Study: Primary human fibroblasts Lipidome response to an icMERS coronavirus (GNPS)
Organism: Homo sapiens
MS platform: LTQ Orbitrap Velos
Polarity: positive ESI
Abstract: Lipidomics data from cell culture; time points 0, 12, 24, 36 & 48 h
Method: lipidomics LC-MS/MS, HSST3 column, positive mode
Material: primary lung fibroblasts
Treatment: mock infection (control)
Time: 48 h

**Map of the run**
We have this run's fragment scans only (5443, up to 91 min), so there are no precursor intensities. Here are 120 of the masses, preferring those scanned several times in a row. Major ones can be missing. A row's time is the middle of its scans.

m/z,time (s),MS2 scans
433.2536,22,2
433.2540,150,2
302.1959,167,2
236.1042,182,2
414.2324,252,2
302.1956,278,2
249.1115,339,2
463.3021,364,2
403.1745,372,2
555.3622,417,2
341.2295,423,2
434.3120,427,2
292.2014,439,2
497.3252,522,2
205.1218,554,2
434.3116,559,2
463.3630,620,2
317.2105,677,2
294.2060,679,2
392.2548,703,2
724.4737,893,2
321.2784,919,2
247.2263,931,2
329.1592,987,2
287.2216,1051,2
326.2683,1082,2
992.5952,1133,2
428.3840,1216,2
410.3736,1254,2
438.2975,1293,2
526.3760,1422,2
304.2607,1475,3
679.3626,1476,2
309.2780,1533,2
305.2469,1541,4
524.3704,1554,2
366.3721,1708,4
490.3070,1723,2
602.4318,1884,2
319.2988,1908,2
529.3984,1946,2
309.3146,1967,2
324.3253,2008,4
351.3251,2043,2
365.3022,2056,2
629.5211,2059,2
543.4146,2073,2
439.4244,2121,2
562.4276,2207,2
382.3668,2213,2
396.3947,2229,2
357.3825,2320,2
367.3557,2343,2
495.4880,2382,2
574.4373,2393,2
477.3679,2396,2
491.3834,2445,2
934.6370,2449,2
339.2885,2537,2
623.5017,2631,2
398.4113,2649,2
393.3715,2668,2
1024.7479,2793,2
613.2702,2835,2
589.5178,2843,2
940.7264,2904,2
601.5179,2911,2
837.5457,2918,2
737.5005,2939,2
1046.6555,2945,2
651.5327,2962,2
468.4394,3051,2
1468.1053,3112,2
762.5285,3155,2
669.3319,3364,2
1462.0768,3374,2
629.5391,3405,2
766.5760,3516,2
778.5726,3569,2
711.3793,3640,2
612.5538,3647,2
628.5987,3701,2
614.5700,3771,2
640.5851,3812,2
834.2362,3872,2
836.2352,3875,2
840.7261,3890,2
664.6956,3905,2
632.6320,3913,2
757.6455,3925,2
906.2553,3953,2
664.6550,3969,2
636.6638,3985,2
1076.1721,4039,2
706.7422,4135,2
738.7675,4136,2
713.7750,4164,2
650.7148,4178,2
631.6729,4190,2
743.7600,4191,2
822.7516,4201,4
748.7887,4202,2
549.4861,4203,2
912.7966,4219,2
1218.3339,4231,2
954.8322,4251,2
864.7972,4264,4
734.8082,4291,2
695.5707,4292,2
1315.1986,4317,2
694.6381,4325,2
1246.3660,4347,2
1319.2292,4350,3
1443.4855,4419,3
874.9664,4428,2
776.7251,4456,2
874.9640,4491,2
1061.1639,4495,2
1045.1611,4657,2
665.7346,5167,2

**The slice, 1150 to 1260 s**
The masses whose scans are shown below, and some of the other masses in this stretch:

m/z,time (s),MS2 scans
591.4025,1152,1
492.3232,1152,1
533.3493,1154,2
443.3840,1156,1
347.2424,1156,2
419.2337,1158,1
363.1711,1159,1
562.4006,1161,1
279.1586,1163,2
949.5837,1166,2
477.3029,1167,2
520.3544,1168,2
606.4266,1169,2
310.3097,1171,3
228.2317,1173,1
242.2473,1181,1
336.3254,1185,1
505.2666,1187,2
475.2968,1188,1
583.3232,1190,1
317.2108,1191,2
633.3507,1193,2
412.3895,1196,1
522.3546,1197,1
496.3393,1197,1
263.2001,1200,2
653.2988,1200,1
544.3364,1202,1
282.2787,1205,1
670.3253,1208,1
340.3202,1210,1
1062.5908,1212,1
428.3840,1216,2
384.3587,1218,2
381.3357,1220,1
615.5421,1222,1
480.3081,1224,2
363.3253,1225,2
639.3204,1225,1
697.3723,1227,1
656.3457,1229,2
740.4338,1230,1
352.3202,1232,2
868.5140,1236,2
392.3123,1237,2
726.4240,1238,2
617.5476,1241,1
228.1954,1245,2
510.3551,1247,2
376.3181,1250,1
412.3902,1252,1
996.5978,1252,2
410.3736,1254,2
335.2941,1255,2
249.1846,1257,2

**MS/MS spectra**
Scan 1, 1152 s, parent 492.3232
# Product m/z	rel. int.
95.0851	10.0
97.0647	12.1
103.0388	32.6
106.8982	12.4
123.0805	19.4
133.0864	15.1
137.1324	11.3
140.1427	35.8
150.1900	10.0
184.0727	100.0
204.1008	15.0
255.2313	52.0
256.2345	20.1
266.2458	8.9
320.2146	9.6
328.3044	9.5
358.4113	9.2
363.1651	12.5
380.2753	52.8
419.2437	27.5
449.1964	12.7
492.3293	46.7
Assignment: Low-mass fragments fit 140.1427 C9H18N+, 137.1324 C10H17+, 133.0864 C6H13O3+, 123.0805 C8H11O+, 103.0388 C4H7O3+, 95.0851 C7H11+. Possible markers: 133.0864 (polyethylene glycol unit). Formula: undetermined. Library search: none.

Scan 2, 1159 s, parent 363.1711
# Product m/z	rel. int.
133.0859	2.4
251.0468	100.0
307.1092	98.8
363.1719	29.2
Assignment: Ion C20H28O4P+, likely [M+H]+ of C20H27O4P; structure open. (p = 0.72). Likely class: Organic phosphoric acids and derivatives.
Ranked candidates for C20H27O4P [M+H]+:
  bis(4-tert-butylphenyl) hydrogen phosphate, CC(C)(C)c1ccc(OP(=O)(O)Oc2ccc(C(C)(C)C)cc2)cc1, p=0.28
  bis(2-tert-butylphenyl) hydrogen phosphate, CC(C)(C)c1ccccc1OP(=O)(O)Oc1ccccc1C(C)(C)C, p=0.08
  none of these, p=0.64
Peaks:
  251.0468 C12H12O4P+ (C8H16 lost)
  307.1092 C16H20O4P+ (C4H8 lost)
  363.1719 precursor

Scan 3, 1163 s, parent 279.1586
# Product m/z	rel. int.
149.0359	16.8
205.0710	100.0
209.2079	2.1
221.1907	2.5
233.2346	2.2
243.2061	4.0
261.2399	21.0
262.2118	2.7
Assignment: Ion formula C16H23O4+; adduct and structure open. This scan alone may not settle the call. Much of the strong signal is not assigned to this ion.

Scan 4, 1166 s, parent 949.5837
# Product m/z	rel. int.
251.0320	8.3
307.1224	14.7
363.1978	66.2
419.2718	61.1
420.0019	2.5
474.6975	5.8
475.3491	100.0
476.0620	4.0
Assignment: Best ion formula, uncertain: C56H87O8P2+. This scan alone may not settle the call. (p = 0.74).
Ranked candidates for C28H43O4P [2M+H]+:
  bis(2,4-ditert-butylphenyl) hydrogen phosphate, CC(C)(C)c1ccc(OP(=O)(O)Oc2ccc(C(C)(C)C)cc2C(C)(C)C)c(C(C)(C)C)c1, p=0.29
  bis(2,6-ditert-butylphenyl) hydrogen phosphate, CC(C)(C)c1cccc(C(C)(C)C)c1OP(=O)(O)Oc1c(C(C)(C)C)cccc1C(C)(C)C, p=0.03
  none of these, p=0.68

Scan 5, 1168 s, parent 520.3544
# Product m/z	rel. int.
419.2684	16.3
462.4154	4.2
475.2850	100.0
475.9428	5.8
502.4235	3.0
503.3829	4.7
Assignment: Best ion formula, uncertain: C30H51NO4P+. This scan alone may not settle the call.

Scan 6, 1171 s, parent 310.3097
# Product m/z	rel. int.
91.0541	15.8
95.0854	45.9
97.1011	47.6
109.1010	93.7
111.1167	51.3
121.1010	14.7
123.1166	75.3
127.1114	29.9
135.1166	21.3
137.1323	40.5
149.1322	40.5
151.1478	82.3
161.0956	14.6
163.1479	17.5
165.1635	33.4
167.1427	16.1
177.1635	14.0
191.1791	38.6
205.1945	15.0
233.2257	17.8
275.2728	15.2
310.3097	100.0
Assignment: Best ion formula, uncertain: C20H40NO+. (p = 0.55).
Peaks:
  91.0541 C7H7+
  95.0854 C7H11+
  97.1011 C7H13+
  109.1010 C8H13+
  111.1167 C8H15+ (C12H25NO lost)
  121.1010 C9H13+
  123.1166 C9H15+ (C11H25NO lost)
  127.1114 C8H15O+ (C12H25N lost)
  135.1166 C10H15+
  137.1323 C10H17+ (C10H23NO lost)
  149.1322 C11H17+
  151.1478 C11H19+ (C9H21NO lost)
  163.1479 C12H19+
  165.1635 C12H21+ (C8H19NO lost)
  167.1427 C11H19O+ (C9H21N lost)
  233.2257 C17H29+
  275.2728 C20H35+ (H2O + NH3 lost)
  310.3097 precursor

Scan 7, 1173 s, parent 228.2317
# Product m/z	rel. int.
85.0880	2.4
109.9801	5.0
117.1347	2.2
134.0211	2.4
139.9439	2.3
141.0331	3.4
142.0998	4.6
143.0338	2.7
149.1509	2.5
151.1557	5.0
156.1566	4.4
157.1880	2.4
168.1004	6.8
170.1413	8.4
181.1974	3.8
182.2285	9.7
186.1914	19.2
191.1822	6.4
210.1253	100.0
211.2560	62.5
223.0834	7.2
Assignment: Best ion formula, uncertain: C14H30NO+. This scan alone may not settle the call. Much of the strong signal is not assigned to this ion.

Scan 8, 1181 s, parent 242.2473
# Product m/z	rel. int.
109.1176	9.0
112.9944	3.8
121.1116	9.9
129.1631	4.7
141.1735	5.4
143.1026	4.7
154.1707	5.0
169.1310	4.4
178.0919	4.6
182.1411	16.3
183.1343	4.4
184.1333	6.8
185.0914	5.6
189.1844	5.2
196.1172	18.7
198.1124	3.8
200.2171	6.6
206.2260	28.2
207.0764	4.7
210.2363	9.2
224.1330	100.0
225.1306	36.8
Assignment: Best ion formula, uncertain: C15H32NO+. This scan alone may not settle the call. Much of the strong signal is not assigned to this ion.

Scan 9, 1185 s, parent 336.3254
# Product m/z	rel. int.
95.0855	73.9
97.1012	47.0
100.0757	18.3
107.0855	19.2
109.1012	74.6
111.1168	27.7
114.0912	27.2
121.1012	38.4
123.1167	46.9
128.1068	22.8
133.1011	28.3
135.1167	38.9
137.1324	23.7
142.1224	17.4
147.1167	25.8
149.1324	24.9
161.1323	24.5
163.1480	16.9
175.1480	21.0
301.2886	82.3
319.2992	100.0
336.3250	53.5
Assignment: Tentatively the lipid FA 22:2 amide (C22H41NO, [M+H]+). (p = 0.80).
Peaks:
  95.0855 C7H11+
  97.1012 C7H13+
  100.0757 C5H10NO+
  107.0855 C8H11+
  109.1012 C8H13+
  111.1168 C8H15+
  114.0912 C6H12NO+
  121.1012 C9H13+
  123.1167 C9H15+
  128.1068 C7H14NO+
  133.1011 C10H13+
  135.1167 C10H15+
  137.1324 C10H17+ (C12H25NO lost)
  142.1224 C8H16NO+ (C14H26 lost)
  147.1167 C11H15+
  149.1324 C11H17+ (C11H25NO lost)
  161.1323 C12H17+
  163.1480 C12H19+ (C10H23NO lost)
  175.1480 C13H19+
  301.2886 C22H37+ (H2O + NH3 lost)
  319.2992 C22H39O+ (NH3 lost)
  336.3250 precursor

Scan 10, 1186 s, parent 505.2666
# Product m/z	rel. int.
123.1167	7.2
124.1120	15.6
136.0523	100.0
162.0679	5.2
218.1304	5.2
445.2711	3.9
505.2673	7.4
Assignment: Low-mass fragments fit 124.1120 C8H14N+, 123.1167 C9H15+. Tentative formulas, best first: C23H42N2O8P+ 0.12. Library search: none.

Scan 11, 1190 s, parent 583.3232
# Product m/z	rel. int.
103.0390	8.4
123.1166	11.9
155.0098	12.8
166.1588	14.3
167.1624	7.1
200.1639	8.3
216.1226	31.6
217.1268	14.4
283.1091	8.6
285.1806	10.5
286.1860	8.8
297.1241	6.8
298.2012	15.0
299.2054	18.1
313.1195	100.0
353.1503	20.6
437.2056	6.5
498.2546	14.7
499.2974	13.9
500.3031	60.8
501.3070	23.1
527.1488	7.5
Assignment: Low-mass fragments fit 166.1588 C11H20N+, 123.1166 C9H15+, 103.0390 C4H7O3+. Formula: undetermined. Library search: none.

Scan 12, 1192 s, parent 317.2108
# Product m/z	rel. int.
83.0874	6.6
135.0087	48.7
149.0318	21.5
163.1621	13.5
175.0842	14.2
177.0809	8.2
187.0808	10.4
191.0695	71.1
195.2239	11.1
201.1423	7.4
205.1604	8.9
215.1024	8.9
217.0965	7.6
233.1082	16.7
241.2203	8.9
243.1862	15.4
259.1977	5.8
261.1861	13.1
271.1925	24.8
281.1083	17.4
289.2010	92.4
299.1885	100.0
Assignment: Best ion formula, uncertain: C20H29O3+. Much of the strong signal is not assigned to this ion.

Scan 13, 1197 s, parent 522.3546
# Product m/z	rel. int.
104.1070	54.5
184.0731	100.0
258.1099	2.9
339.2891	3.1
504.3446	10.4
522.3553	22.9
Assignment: Level 3: LPC 18:1 | C26H52NO7P | [M+H]+.
Peaks:
  104.1070 C5H14NO+
  184.0731 C5H15NO4P+
  504.3446 C26H51NO6P+ (H2O lost)
  522.3553 precursor

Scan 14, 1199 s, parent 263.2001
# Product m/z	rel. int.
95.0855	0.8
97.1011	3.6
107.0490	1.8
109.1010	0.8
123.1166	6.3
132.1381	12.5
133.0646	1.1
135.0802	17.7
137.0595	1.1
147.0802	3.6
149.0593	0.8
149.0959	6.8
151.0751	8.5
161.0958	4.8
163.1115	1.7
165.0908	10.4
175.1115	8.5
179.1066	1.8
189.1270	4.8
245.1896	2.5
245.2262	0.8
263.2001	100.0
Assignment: Ion C17H27O2+, likely [M+H]+ of C17H26O2; structure open. (p = 0.76).
Peaks:
  95.0855 C7H11+ (C10H16O2 lost)
  97.1011 C7H13+ (C10H14O2 lost)
  107.0490 C7H7O+ (C10H20O lost)
  109.1010 C8H13+ (C9H14O2 lost)
  123.1166 C9H15+ (C8H12O2 lost)
  133.0646 C9H9O+ (C8H18O lost)
  135.0802 C9H11O+ (C8H16O lost)
  137.0595 C8H9O2+ (C9H18 lost)
  147.0802 C10H11O+ (C7H16O lost)
  149.0593 C9H9O2+ (C8H18 lost)
  149.0959 C10H13O+ (C7H14O lost)
  151.0751 C9H11O2+ (C8H16 lost)
  161.0958 C11H13O+ (C6H14O lost)
  163.1115 C11H15O+ (C6H12O lost)
  165.0908 C10H13O2+ (C7H14 lost)
  175.1115 C12H15O+ (C5H12O lost)
  179.1066 C11H15O2+ (C6H12 lost)
  189.1270 C13H17O+ (C4H10O lost)
  245.1896 C17H25O+ (H2O lost)
  263.2001 precursor

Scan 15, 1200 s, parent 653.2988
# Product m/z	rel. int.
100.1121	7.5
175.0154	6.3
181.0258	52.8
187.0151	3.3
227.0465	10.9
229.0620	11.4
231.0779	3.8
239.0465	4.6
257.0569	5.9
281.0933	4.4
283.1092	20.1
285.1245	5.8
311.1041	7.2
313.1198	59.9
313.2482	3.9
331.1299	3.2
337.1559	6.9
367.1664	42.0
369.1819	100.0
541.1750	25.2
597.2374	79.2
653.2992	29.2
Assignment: Best ion formula, uncertain: C33H51O9P2+. (p = 0.58).
Peaks:
  175.0154 C6H8O4P+
  181.0258 C5H10O5P+
  227.0465 C10H12O4P+
  229.0620 C10H14O4P+
  239.0465 C11H12O4P+
  257.0569 C11H14O5P+
  281.0933 C14H18O4P+
  283.1092 C14H20O4P+
  285.1245 C14H22O4P+
  311.1041 C15H20O5P+
  367.1664 C19H28O5P+
  369.1819 C19H30O5P+
  541.1750 C25H35O9P2+ (C8H16 lost)
  597.2374 C29H43O9P2+ (C4H8 lost)
  653.2992 precursor

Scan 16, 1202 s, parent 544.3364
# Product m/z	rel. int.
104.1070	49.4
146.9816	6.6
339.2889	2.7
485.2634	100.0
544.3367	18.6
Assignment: Elutes with scan 13, and the two masses fit one molecule, C26H52NO7P, as [M+H]+ there and [M+Na]+ here. Probably LPC 18:1, C26H52NO7P, as [M+Na]+. Another ion of the same compound would help confirm this. (p = 0.87).
Peaks:
  104.1070 C5H14NO+
  146.9816 C2H5NaO4P+
  485.2634 C23H43NaO7P+ (C3H9N lost)
  544.3367 precursor

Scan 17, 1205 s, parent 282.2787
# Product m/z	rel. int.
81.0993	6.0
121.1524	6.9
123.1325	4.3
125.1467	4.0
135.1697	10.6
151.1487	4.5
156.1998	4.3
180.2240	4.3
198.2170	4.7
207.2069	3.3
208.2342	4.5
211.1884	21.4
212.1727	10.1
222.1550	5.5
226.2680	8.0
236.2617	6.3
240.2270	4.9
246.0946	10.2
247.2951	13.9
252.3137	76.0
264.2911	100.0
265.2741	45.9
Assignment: Best ion formula, uncertain: C18H36NO+. Much of the strong signal is not assigned to this ion.

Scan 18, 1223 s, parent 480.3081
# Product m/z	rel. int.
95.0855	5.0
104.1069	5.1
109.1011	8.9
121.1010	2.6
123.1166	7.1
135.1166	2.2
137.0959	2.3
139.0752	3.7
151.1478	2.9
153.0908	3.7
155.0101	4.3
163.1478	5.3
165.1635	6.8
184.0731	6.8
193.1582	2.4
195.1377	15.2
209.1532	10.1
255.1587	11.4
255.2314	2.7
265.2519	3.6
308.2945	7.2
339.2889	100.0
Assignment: Ion formula C23H47NO7P+; adduct and structure open. (p = 1.00). Likely class: Glycerophospholipids.
Peaks:
  95.0855 C7H11+
  104.1069 C5H14NO+
  109.1011 C8H13+
  123.1166 C9H15+
  155.0101 C3H8O5P+
  163.1478 C12H19+
  165.1635 C12H21+
  184.0731 C5H15NO4P+
  195.1377 C12H19O2+
  209.1532 C13H21O2+
  255.1587 C14H23O4+
  308.2945 C20H38NO+ (C3H9O6P lost)
  339.2889 C21H39O3+ (C2H8NO4P lost)

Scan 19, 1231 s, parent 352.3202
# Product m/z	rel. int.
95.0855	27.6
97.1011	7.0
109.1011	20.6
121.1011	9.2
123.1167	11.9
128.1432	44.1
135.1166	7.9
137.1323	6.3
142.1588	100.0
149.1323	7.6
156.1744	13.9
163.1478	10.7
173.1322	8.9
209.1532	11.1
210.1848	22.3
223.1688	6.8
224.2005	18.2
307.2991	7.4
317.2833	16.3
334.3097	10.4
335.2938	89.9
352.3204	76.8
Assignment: Ion formula C22H42NO2+; adduct and structure open. (p = 0.95).
Peaks:
  95.0855 C7H11+
  97.1011 C7H13+
  109.1011 C8H13+
  121.1011 C9H13+
  123.1167 C9H15+
  128.1432 C8H18N+
  135.1166 C10H15+
  137.1323 C10H17+
  142.1588 C9H20N+
  149.1323 C11H17+
  156.1744 C10H22N+ (C12H20O2 lost)
  163.1478 C12H19+ (C10H23NO2 lost)
  173.1322 C13H17+
  209.1532 C13H21O2+ (C9H21N lost)
  210.1848 C13H24NO+ (C9H18O lost)
  223.1688 C14H23O2+ (C8H19N lost)
  224.2005 C14H26NO+ (C8H16O lost)
  307.2991 C21H39O+ (CH3NO lost)
  317.2833 C22H37O+ (H2O + NH3 lost)
  334.3097 C22H40NO+ (H2O lost)
  335.2938 C22H39O2+ (NH3 lost)
  352.3204 precursor

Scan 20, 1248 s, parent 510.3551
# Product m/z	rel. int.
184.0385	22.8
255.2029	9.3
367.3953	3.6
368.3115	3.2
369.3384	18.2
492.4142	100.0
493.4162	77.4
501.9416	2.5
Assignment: Best ion formula, uncertain: C25H53NO7P+. Much of the strong signal is not assigned to this ion.

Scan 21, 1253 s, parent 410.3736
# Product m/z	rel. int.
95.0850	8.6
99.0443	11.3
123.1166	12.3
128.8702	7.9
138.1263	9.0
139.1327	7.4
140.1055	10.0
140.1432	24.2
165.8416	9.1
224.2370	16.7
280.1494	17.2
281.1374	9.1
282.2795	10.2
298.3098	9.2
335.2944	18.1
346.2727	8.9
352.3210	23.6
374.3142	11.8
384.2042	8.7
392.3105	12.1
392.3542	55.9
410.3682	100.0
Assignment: Low-mass fragments fit 140.1432 C9H18N+, 123.1166 C9H15+, 99.0443 C5H7O2+, 95.0850 C7H11+. Formula: undetermined. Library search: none.

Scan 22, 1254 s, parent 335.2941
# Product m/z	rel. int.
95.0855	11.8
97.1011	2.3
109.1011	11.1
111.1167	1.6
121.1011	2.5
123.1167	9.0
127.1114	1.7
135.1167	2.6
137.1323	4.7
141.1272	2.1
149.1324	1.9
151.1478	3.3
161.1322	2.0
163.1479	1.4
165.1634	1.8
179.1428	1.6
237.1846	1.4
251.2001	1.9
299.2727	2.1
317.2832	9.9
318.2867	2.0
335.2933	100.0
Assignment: Ion formula C22H39O2+; adduct and structure open. (p = 1.00). Likely class: Fatty Acyls.
Peaks:
  95.0855 C7H11+
  97.1011 C7H13+
  109.1011 C8H13+
  111.1167 C8H15+
  121.1011 C9H13+
  123.1167 C9H15+
  127.1114 C8H15O+
  135.1167 C10H15+
  137.1323 C10H17+ (C12H22O2 lost)
  141.1272 C9H17O+ (C13H22O lost)
  149.1324 C11H17+ (C11H22O2 lost)
  151.1478 C11H19+ (C11H20O2 lost)
  161.1322 C12H17+ (C10H22O2 lost)
  163.1479 C12H19+ (C10H20O2 lost)
  165.1634 C12H21+ (C10H18O2 lost)
  179.1428 C12H19O+ (C10H20O lost)
  237.1846 C15H25O2+ (C7H14 lost)
  251.2001 C16H27O2+ (C6H12 lost)
  299.2727 C22H35+ (2 H2O lost)
  317.2832 C22H37O+ (H2O lost)
  335.2933 precursor

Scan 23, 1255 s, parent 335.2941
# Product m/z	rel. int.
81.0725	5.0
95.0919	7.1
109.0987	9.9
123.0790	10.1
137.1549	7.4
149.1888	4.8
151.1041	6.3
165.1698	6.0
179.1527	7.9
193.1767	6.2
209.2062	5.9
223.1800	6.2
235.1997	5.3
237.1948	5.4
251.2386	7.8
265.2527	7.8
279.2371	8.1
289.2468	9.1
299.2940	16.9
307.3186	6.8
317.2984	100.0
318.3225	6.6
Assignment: Ion formula C22H39O2+; adduct and structure open. This scan alone may not settle the call. Much of the strong signal is not assigned to this ion.

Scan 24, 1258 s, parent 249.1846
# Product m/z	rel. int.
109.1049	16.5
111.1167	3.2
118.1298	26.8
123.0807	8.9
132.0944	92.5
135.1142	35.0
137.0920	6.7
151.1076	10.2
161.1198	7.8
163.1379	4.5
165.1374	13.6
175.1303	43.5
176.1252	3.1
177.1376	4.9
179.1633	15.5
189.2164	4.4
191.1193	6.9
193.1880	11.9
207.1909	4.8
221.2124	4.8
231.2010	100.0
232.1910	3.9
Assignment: Best ion formula, uncertain: C16H25O2+. This scan alone may not settle the call. Much of the strong signal is not assigned to this ion.

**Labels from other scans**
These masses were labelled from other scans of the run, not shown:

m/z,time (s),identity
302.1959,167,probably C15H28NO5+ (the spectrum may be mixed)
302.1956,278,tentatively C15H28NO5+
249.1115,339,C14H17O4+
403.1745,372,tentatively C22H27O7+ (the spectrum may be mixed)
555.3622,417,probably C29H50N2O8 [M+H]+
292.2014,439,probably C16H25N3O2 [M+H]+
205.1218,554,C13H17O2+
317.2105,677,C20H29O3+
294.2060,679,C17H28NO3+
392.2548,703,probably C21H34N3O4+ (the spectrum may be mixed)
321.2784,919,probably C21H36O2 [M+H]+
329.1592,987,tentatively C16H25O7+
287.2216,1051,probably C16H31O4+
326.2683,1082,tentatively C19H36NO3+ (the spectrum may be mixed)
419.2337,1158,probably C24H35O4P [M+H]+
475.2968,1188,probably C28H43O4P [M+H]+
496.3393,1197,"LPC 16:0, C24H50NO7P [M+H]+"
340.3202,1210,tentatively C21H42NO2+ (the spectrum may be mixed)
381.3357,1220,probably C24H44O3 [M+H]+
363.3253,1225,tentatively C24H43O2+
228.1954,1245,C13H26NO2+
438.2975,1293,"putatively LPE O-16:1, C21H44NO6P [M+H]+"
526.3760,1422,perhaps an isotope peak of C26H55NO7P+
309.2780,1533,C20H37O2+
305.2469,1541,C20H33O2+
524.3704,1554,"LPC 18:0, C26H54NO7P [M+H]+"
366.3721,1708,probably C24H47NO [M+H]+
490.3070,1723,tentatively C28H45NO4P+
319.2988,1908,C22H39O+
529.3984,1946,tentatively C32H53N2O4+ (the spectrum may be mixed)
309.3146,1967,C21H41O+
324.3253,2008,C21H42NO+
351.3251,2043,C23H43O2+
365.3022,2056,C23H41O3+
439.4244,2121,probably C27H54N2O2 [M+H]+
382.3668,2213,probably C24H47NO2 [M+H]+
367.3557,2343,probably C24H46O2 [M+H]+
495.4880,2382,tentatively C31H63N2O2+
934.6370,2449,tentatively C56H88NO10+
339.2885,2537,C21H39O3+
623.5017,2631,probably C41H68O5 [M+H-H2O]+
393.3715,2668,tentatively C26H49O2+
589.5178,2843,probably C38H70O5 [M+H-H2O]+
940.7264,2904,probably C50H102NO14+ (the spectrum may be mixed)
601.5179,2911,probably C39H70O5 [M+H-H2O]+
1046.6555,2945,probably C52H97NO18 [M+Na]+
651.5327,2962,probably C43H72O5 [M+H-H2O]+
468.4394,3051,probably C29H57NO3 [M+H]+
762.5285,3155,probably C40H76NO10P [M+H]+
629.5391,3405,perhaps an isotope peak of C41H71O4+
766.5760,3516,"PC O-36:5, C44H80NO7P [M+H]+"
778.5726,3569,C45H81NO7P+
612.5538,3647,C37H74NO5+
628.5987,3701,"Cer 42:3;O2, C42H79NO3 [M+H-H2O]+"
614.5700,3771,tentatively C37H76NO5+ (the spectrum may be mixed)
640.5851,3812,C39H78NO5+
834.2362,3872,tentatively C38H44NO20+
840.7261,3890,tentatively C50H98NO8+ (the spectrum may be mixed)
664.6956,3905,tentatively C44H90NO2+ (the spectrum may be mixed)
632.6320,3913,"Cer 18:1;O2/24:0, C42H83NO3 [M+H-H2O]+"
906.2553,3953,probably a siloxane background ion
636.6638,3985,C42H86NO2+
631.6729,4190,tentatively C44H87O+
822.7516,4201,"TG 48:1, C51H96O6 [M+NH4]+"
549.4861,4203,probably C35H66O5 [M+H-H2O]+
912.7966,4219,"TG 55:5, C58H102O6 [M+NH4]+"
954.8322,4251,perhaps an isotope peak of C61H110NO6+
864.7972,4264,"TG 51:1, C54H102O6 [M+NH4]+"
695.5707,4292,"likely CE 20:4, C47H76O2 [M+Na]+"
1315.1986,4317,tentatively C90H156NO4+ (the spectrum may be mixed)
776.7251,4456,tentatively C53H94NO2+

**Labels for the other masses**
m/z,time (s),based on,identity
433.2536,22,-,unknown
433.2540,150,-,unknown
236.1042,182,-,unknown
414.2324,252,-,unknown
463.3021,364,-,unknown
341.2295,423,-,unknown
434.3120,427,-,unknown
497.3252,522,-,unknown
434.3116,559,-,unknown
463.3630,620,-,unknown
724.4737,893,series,"probably an ethoxylated polymer, one of a series 44.026 Da apart in neutral mass"
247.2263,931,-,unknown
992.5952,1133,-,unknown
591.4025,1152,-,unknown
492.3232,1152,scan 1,unknown
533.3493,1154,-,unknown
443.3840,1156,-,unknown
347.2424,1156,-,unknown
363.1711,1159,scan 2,probably C20H27O4P [M+H]+
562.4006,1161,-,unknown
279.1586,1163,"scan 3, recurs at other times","probably C16H23O4+ (the spectrum may be mixed) (perhaps background, or a peak's tail)"
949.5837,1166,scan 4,tentatively C56H87O8P2+
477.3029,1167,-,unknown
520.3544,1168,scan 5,tentatively C30H51NO4P+
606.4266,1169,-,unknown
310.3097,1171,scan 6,tentatively C20H40NO+
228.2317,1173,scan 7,tentatively C14H30NO+ (the spectrum may be mixed)
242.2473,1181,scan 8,tentatively C15H32NO+ (the spectrum may be mixed)
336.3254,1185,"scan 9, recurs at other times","tentatively FA 22:2 amide, C22H41NO [M+H]+, usually a lab contaminant (perhaps background, or a peak's tail)"
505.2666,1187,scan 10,unknown
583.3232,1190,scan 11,unknown
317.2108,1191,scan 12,tentatively C20H29O3+ (the spectrum may be mixed)
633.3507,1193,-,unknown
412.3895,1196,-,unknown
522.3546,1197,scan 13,"LPC 18:1, C26H52NO7P [M+H]+"
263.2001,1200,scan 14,probably C17H26O2 [M+H]+
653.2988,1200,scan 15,tentatively C33H51O9P2+
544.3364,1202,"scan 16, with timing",probably [M+Na]+ of the molecule that gives 522.3546 (LPC 18:1)
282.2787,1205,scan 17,tentatively C18H36NO+ (the spectrum may be mixed)
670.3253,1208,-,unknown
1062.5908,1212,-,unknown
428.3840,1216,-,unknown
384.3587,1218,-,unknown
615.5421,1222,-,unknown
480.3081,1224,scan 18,C23H47NO7P+
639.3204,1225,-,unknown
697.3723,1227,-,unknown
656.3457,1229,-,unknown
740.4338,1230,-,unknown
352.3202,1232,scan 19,C22H42NO2+
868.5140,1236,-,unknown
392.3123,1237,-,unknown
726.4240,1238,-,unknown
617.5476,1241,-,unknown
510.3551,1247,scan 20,tentatively C25H53NO7P+ (the spectrum may be mixed)
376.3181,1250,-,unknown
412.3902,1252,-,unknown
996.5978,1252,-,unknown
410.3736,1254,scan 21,unknown
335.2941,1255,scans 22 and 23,C22H39O2+
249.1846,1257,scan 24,tentatively C16H25O2+ (the spectrum may be mixed)
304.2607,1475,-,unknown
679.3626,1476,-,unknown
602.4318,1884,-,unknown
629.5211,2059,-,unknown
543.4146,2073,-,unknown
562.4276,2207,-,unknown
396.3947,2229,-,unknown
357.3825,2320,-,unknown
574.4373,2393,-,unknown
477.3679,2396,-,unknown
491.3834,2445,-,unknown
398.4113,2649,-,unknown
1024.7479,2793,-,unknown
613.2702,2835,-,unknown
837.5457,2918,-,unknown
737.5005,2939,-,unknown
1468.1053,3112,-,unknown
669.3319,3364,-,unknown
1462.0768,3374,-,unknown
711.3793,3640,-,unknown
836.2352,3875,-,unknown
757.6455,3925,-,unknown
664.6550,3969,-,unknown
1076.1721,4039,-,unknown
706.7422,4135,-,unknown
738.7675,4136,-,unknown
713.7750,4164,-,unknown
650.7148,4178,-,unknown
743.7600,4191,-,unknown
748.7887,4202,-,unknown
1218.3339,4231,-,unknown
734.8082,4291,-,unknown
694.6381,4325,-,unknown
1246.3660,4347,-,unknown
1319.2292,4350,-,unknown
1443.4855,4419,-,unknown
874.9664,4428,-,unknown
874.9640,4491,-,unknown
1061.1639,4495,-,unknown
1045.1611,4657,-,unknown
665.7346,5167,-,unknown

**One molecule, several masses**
- At 1197 s, 2 masses probably come from one molecule, LPC 18:1 (C26H52NO7P): 522.3546 [M+H]+ and 544.3364 [M+Na]+.